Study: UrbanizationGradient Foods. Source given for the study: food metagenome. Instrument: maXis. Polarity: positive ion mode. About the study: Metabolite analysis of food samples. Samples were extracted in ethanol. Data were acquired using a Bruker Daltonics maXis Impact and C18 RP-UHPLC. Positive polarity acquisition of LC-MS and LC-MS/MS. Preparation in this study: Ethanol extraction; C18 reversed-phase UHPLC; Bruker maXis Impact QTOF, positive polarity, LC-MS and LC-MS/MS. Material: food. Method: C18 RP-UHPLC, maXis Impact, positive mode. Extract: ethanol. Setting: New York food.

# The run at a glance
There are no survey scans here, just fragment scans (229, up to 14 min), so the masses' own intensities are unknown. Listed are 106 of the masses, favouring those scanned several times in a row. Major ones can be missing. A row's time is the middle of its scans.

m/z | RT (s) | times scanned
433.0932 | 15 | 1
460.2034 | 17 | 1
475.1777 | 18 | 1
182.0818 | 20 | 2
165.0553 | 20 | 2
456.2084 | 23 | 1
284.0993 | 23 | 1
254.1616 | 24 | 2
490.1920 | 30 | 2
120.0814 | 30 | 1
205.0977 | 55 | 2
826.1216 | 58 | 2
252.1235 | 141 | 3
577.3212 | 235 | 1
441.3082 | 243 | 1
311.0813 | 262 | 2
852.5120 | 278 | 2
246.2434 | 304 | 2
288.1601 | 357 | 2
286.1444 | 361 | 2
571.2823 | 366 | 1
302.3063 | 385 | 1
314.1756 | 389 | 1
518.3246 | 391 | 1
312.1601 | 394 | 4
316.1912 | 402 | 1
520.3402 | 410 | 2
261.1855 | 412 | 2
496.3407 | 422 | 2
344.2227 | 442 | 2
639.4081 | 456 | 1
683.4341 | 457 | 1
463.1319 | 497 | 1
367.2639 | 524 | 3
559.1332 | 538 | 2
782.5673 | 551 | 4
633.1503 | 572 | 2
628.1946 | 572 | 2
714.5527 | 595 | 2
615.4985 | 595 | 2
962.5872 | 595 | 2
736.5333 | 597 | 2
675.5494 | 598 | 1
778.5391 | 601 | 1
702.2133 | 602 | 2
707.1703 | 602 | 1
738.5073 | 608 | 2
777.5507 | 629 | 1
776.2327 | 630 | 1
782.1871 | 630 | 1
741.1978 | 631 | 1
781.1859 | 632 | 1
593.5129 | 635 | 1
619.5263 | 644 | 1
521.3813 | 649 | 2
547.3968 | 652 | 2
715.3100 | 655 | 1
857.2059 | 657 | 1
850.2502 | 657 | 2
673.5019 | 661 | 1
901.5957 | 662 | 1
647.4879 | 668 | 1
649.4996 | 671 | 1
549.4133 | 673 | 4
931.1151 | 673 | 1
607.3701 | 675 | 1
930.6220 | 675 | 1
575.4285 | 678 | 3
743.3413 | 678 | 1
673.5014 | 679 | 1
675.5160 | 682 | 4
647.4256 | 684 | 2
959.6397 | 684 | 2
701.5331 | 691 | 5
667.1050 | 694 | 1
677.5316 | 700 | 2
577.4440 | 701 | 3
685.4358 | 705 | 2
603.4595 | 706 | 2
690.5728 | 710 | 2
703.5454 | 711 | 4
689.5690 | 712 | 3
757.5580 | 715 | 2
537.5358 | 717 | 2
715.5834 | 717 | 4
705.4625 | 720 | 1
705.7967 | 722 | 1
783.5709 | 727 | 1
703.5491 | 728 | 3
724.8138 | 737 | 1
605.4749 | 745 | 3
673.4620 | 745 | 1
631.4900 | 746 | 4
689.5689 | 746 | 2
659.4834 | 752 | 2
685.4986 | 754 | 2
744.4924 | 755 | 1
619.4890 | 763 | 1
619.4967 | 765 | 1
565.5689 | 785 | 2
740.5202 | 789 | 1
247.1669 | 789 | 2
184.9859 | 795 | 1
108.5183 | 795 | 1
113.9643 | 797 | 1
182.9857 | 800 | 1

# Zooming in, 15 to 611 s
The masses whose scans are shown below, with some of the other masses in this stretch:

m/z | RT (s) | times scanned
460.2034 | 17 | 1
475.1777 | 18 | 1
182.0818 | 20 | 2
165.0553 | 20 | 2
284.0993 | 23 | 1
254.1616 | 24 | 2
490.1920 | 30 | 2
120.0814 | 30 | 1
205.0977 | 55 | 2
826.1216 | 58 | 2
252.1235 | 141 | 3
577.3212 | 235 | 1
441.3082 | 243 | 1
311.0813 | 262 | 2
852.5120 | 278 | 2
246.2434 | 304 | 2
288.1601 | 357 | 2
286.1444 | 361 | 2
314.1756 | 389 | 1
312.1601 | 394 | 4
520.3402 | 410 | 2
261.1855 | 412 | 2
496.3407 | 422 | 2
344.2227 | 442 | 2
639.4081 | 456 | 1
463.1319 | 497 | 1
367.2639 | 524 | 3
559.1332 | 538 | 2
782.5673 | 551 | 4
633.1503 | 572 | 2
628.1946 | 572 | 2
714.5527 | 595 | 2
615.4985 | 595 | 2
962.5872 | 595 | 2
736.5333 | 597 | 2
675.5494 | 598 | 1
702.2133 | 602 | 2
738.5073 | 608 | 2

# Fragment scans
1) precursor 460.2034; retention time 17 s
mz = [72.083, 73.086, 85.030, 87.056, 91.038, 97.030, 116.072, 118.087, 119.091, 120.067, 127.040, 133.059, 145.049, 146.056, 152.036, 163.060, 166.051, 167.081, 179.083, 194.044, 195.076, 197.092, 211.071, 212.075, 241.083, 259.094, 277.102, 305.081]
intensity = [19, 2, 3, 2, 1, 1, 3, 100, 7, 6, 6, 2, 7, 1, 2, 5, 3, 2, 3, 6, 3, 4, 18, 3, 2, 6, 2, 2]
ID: Fragments with one fitting formula: 120.067 C4H10NO3+, 118.087 C5H12NO2+. No formula scored well. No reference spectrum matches.

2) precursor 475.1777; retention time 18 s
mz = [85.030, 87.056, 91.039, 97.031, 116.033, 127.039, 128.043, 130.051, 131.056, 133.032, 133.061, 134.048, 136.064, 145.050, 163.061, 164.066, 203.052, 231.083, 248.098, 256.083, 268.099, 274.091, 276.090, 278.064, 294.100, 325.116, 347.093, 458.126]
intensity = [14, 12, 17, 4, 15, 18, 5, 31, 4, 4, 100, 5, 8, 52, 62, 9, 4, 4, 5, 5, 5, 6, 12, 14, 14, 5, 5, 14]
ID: Fragments with one fitting formula: 130.051 C5H8NO3+, 91.039 C3H7O3+, 87.056 C3H7N2O+, 85.030 C4H5O2+. No formula scored well. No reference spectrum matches.

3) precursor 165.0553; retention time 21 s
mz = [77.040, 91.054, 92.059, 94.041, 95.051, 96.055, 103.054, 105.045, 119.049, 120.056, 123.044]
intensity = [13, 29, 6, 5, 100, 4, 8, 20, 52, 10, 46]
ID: Ion formula probably C9H9O3+. This ion alone may not settle the call.

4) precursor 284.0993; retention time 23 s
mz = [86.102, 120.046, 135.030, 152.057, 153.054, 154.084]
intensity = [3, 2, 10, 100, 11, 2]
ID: [M+H]+ of C10H13N5O5; a weak lead is Guanosine, Nc1nc2c(ncn2C2OC(CO)C(O)C2O)c(=O)[nH]1 or something close to it. Class: Purine nucleosides.
Possible structures for C10H13N5O5 [M+H]+ (probability): Guanosine, Nc1nc2c(ncn2C2OC(CO)C(O)C2O)c(=O)[nH]1: 0.13; Crotonoside, Nc1nc(O)nc2c1ncn2C1OC(CO)C(O)C1O: 0.05; something else: 0.82
Peak formulas, by exact mass: 153.054 C6H7N3O2+•; 152.057 C5H6N5O+

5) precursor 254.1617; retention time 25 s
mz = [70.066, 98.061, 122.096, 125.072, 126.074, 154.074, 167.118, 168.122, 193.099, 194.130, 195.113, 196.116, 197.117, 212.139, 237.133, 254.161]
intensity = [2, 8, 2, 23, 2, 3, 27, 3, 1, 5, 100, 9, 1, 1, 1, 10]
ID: [M+H]+ of C11H19N5O2; a weak lead is Verpacamide A, NC(N)=NCCCC1NC(=O)C2CCCN2C1=O or something close to it. Class: Carboxylic acids and derivatives.
Peak formulas, by exact mass: 254.161 C11H20N5O2+ precursor; 195.113 C10H15N2O2+ (loss of CH5N3); 194.130 C10H16N3O+ (loss of CH4N2O); 167.118 C9H15N2O+ (loss of C2H5N3O); 125.072 C6H9N2O+; 98.061 C5H8NO+

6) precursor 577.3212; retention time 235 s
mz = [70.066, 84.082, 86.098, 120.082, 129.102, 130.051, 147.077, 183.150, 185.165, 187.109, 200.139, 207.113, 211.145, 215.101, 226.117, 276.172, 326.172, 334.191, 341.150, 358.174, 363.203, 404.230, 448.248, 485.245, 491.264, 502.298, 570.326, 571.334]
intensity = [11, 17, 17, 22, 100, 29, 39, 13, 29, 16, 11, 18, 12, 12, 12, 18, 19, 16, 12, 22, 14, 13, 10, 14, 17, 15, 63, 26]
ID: Fragments with one fitting formula: 147.077 C5H11N2O3+, 130.051 C5H8NO3+, 120.082 C8H10N+, 70.066 C4H8N+. Possible markers: 120.082 (phenylalanine immonium). No formula scored well. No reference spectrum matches.

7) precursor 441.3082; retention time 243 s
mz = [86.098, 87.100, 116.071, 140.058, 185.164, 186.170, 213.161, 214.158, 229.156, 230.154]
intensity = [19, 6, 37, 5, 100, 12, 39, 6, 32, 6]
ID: Likely formula C22H40N4O5 ([M+H]+, ion C22H41N4O5+).
Peak formulas, by exact mass: 229.156 C11H21N2O3+; 213.161 C11H21N2O2+; 116.071 C5H10NO2+; 86.098 C5H12N+

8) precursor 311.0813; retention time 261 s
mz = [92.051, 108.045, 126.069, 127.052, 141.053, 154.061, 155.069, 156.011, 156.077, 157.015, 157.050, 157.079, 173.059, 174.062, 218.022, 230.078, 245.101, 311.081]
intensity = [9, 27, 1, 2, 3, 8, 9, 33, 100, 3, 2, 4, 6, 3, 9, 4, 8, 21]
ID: [M+H]+ of C12H14N4O4S, probably Sulfadimethoxine, COc1cc(NS(=O)(=O)c2ccc(N)cc2)nc(OC)n1. Class: Benzene and substituted derivatives.
Possible structures for C12H14N4O4S [M+H]+ (probability): Sulfadimethoxine, COc1cc(NS(=O)(=O)c2ccc(N)cc2)nc(OC)n1: 0.79; sulphamoprine, COc1cc(OC)nc(NS(=O)(=O)c2ccc(N)cc2)n1: 0.09; Sulfadoxine, COc1ncnc(NS(=O)(=O)c2ccc(N)cc2)c1OC: 0.05; something else: 0.07
Peak formulas, by exact mass: 311.081 C12H15N4O4S+ precursor; 156.077 C6H10N3O2+ (*Nc1cc(OC)nc(OC)n1); 156.011 C6H6NO2S+ (*S(=O)(=O)c1ccc(N)cc1); 154.061 C6H8N3O2+ (*Nc1cc(OC)nc(OC)n1); 108.045 C6H6NO+

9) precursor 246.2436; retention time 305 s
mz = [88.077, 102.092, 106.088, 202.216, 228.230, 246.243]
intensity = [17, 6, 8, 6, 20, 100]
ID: Composition C14H32NO2+; not identified further. This scan alone may not settle the call.

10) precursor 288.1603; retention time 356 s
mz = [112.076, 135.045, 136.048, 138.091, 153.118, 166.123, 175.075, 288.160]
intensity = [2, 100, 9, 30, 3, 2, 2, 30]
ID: [M+H]+ of C17H21NO3, probably Piperanine, O=C(C=CCCc1ccc2c(c1)OCO2)N1CCCCC1. Class: Benzodioxoles.
Possible structures for C17H21NO3 [M+H]+ (probability): Piperanine, O=C(C=CCCc1ccc2c(c1)OCO2)N1CCCCC1: 0.84; something else: 0.16
Peak formulas, by exact mass: 288.160 C17H22NO3+ precursor; 138.091 C8H12NO+ (*C=CC(=O)N1CCCCC1); 135.045 C8H7O2+ methylenedioxybenzyl or methoxybenzoyl

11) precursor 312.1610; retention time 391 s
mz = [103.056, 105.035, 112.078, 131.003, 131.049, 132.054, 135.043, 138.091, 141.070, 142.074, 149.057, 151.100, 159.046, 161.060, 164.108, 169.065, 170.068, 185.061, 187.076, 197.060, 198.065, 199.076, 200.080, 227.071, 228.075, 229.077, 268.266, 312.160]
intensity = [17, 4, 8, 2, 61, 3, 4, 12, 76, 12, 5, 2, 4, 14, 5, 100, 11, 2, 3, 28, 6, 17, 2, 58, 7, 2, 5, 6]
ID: [M+H]+ of C19H21NO3, probably Piperettine, O=C(C=CC=CC=Cc1ccc2c(c1)OCO2)N1CCCCC1. Class: Benzodioxoles.
Possible structures for C19H21NO3 [M+H]+ (probability): Piperettine, O=C(C=CC=CC=Cc1ccc2c(c1)OCO2)N1CCCCC1: 0.71; something else: 0.29
Peak formulas, by exact mass: 312.160 C19H22NO3+ precursor; 227.071 C14H11O3+ (*C(=O)C=CC=CC=Cc1ccc2c(c1)OCO2); 199.076 C13H11O2+ (*C=CC=CC=Cc1ccc2c(c1)OCO2); 197.060 C13H9O2+; 169.065 C12H9O+; 164.108 C10H14NO+ (*C=CC=CC(=O)N1CCCCC1); 161.060 C10H9O2+; 159.046 C10H7O2+; 141.070 C11H9+; 138.091 C8H12NO+ (*C=CC(=O)N1CCCCC1); 131.049 C9H7O+

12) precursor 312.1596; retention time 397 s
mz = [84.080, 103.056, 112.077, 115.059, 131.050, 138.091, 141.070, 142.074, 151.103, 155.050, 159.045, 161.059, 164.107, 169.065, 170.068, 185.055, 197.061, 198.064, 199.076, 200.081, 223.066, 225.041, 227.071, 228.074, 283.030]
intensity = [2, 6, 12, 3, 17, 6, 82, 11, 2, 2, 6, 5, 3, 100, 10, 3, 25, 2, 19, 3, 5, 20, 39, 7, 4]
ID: [M+H]+ of C19H21NO3, probably Piperettine, O=C(C=CC=CC=Cc1ccc2c(c1)OCO2)N1CCCCC1. Class: Benzodioxoles.
Possible structures for C19H21NO3 [M+H]+ (probability): Piperettine, O=C(C=CC=CC=Cc1ccc2c(c1)OCO2)N1CCCCC1: 0.71; something else: 0.29
Peak formulas, by exact mass: 227.071 C14H11O3+ (*C(=O)C=CC=CC=Cc1ccc2c(c1)OCO2); 199.076 C13H11O2+ (*C=CC=CC=Cc1ccc2c(c1)OCO2); 197.061 C13H9O2+; 169.065 C12H9O+; 159.045 C10H7O2+; 141.070 C11H9+; 138.091 C8H12NO+ (*C=CC(=O)N1CCCCC1); 131.050 C9H7O+; 112.077 C6H10NO+ (*C(=O)N1CCCCC1); 103.056 C8H7+

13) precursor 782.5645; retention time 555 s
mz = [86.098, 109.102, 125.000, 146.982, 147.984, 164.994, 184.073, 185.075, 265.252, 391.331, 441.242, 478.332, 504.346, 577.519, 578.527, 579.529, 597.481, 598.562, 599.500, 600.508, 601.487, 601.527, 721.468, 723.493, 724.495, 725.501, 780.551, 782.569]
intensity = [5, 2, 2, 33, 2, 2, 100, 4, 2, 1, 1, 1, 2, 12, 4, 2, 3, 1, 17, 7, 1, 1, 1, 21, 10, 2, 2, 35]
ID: Ion formula probably C42H82NNaO8P+.
Peak formulas, by exact mass: 782.569 C42H82NNaO8P+ precursor; 723.493 C39H73NaO8P+ (loss of C3H9N); 146.982 C2H5NaO4P+

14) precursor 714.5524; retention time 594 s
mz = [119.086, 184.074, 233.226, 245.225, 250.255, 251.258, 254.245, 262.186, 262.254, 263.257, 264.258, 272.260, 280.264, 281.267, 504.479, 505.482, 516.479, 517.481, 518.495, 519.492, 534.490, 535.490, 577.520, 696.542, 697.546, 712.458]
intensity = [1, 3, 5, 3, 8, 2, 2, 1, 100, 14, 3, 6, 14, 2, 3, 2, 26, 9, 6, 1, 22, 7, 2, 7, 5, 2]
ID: A weak lead: HexCer 34:2;O3, C40H75NO9, [M+H]+.
Peak formulas, by exact mass: 696.542 C40H74NO8+ (loss of H2O); 535.490 C38H63O+; 534.490 C34H64NO3+; 518.495 C34H64NO2+; 516.479 C34H62NO2+; 280.264 C18H34NO+; 272.260 C16H34NO2+; 262.254 C18H32N+; 250.255 C17H32N+; 233.226 C17H29+

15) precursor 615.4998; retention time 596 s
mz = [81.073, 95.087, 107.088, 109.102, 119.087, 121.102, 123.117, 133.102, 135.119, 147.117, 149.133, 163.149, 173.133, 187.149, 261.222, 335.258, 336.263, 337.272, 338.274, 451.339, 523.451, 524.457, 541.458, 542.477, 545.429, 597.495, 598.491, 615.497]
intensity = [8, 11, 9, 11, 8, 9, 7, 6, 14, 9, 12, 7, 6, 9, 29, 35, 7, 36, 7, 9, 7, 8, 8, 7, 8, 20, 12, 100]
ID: Fragments with one fitting formula: 173.133 C13H17+, 163.149 C12H19+, 149.133 C11H17+, 147.117 C11H15+, 133.102 C10H13+, 123.117 C9H15+, 121.102 C9H13+, 119.087 C9H11+, 109.102 C8H13+, 95.087 C7H11+. No formula scored well. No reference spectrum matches.

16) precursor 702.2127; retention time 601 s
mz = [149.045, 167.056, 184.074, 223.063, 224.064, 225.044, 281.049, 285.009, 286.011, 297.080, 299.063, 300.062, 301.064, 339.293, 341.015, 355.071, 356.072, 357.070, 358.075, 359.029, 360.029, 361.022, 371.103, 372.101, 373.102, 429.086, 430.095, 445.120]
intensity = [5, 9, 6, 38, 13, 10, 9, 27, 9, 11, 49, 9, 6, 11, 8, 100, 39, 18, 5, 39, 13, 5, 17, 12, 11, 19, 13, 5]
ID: Reads as siloxane background ion.

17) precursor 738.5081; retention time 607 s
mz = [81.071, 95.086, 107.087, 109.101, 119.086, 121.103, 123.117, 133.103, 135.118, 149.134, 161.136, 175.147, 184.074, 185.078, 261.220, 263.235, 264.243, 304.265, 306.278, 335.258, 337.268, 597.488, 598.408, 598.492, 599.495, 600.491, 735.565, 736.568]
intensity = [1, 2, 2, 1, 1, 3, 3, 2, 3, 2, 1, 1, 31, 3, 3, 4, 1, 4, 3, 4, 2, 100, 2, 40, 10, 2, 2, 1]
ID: Composition C41H73NO8P+; not identified further.

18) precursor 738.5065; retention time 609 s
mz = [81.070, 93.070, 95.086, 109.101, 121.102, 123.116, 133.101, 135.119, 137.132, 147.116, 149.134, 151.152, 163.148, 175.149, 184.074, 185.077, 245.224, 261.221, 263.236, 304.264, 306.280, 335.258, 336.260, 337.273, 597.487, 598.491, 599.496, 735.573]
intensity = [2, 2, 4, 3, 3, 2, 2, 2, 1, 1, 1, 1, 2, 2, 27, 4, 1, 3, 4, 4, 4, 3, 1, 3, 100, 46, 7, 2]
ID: Composition C41H73NO8P+; not identified further.

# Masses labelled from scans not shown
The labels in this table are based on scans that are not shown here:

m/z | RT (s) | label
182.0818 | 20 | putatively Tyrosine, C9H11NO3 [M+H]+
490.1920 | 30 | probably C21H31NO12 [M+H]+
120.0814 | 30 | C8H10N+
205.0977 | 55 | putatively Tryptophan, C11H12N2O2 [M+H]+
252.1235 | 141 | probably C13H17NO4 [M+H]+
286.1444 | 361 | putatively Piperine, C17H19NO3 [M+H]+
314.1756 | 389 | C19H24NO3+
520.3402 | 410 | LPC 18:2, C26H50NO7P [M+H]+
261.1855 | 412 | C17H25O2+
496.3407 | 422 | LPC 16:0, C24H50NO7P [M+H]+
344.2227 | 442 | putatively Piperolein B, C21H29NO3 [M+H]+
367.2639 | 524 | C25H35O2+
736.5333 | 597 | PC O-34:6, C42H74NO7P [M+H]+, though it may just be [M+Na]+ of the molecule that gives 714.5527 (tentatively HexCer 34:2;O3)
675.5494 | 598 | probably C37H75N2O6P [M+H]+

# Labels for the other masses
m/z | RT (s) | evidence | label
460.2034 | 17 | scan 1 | unknown
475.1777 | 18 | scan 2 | unknown
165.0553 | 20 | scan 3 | tentatively C9H9O3+
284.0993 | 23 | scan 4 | tentatively Guanosine or an isomer, C10H13N5O5 [M+H]+
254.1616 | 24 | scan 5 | tentatively Verpacamide A or an isomer, C11H19N5O2 [M+H]+
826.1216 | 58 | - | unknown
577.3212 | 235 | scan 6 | unknown
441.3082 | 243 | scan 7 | probably C22H40N4O5 [M+H]+
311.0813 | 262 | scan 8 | likely Sulfadimethoxine, C12H14N4O4S [M+H]+, often an added standard
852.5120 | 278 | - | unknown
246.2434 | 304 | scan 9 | probably C14H32NO2+
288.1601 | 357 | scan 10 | likely Piperanine, C17H21NO3 [M+H]+
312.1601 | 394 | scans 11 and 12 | likely Piperettine, C19H21NO3 [M+H]+
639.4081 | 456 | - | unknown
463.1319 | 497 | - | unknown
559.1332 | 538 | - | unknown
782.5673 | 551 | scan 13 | tentatively C42H82NNaO8P+
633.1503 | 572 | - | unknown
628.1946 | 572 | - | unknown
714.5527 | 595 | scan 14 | tentatively HexCer 34:2;O3, C40H75NO9 [M+H]+
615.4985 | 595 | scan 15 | unknown
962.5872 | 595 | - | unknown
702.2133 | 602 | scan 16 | probably a siloxane background ion
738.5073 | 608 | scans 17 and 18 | probably C41H73NO8P+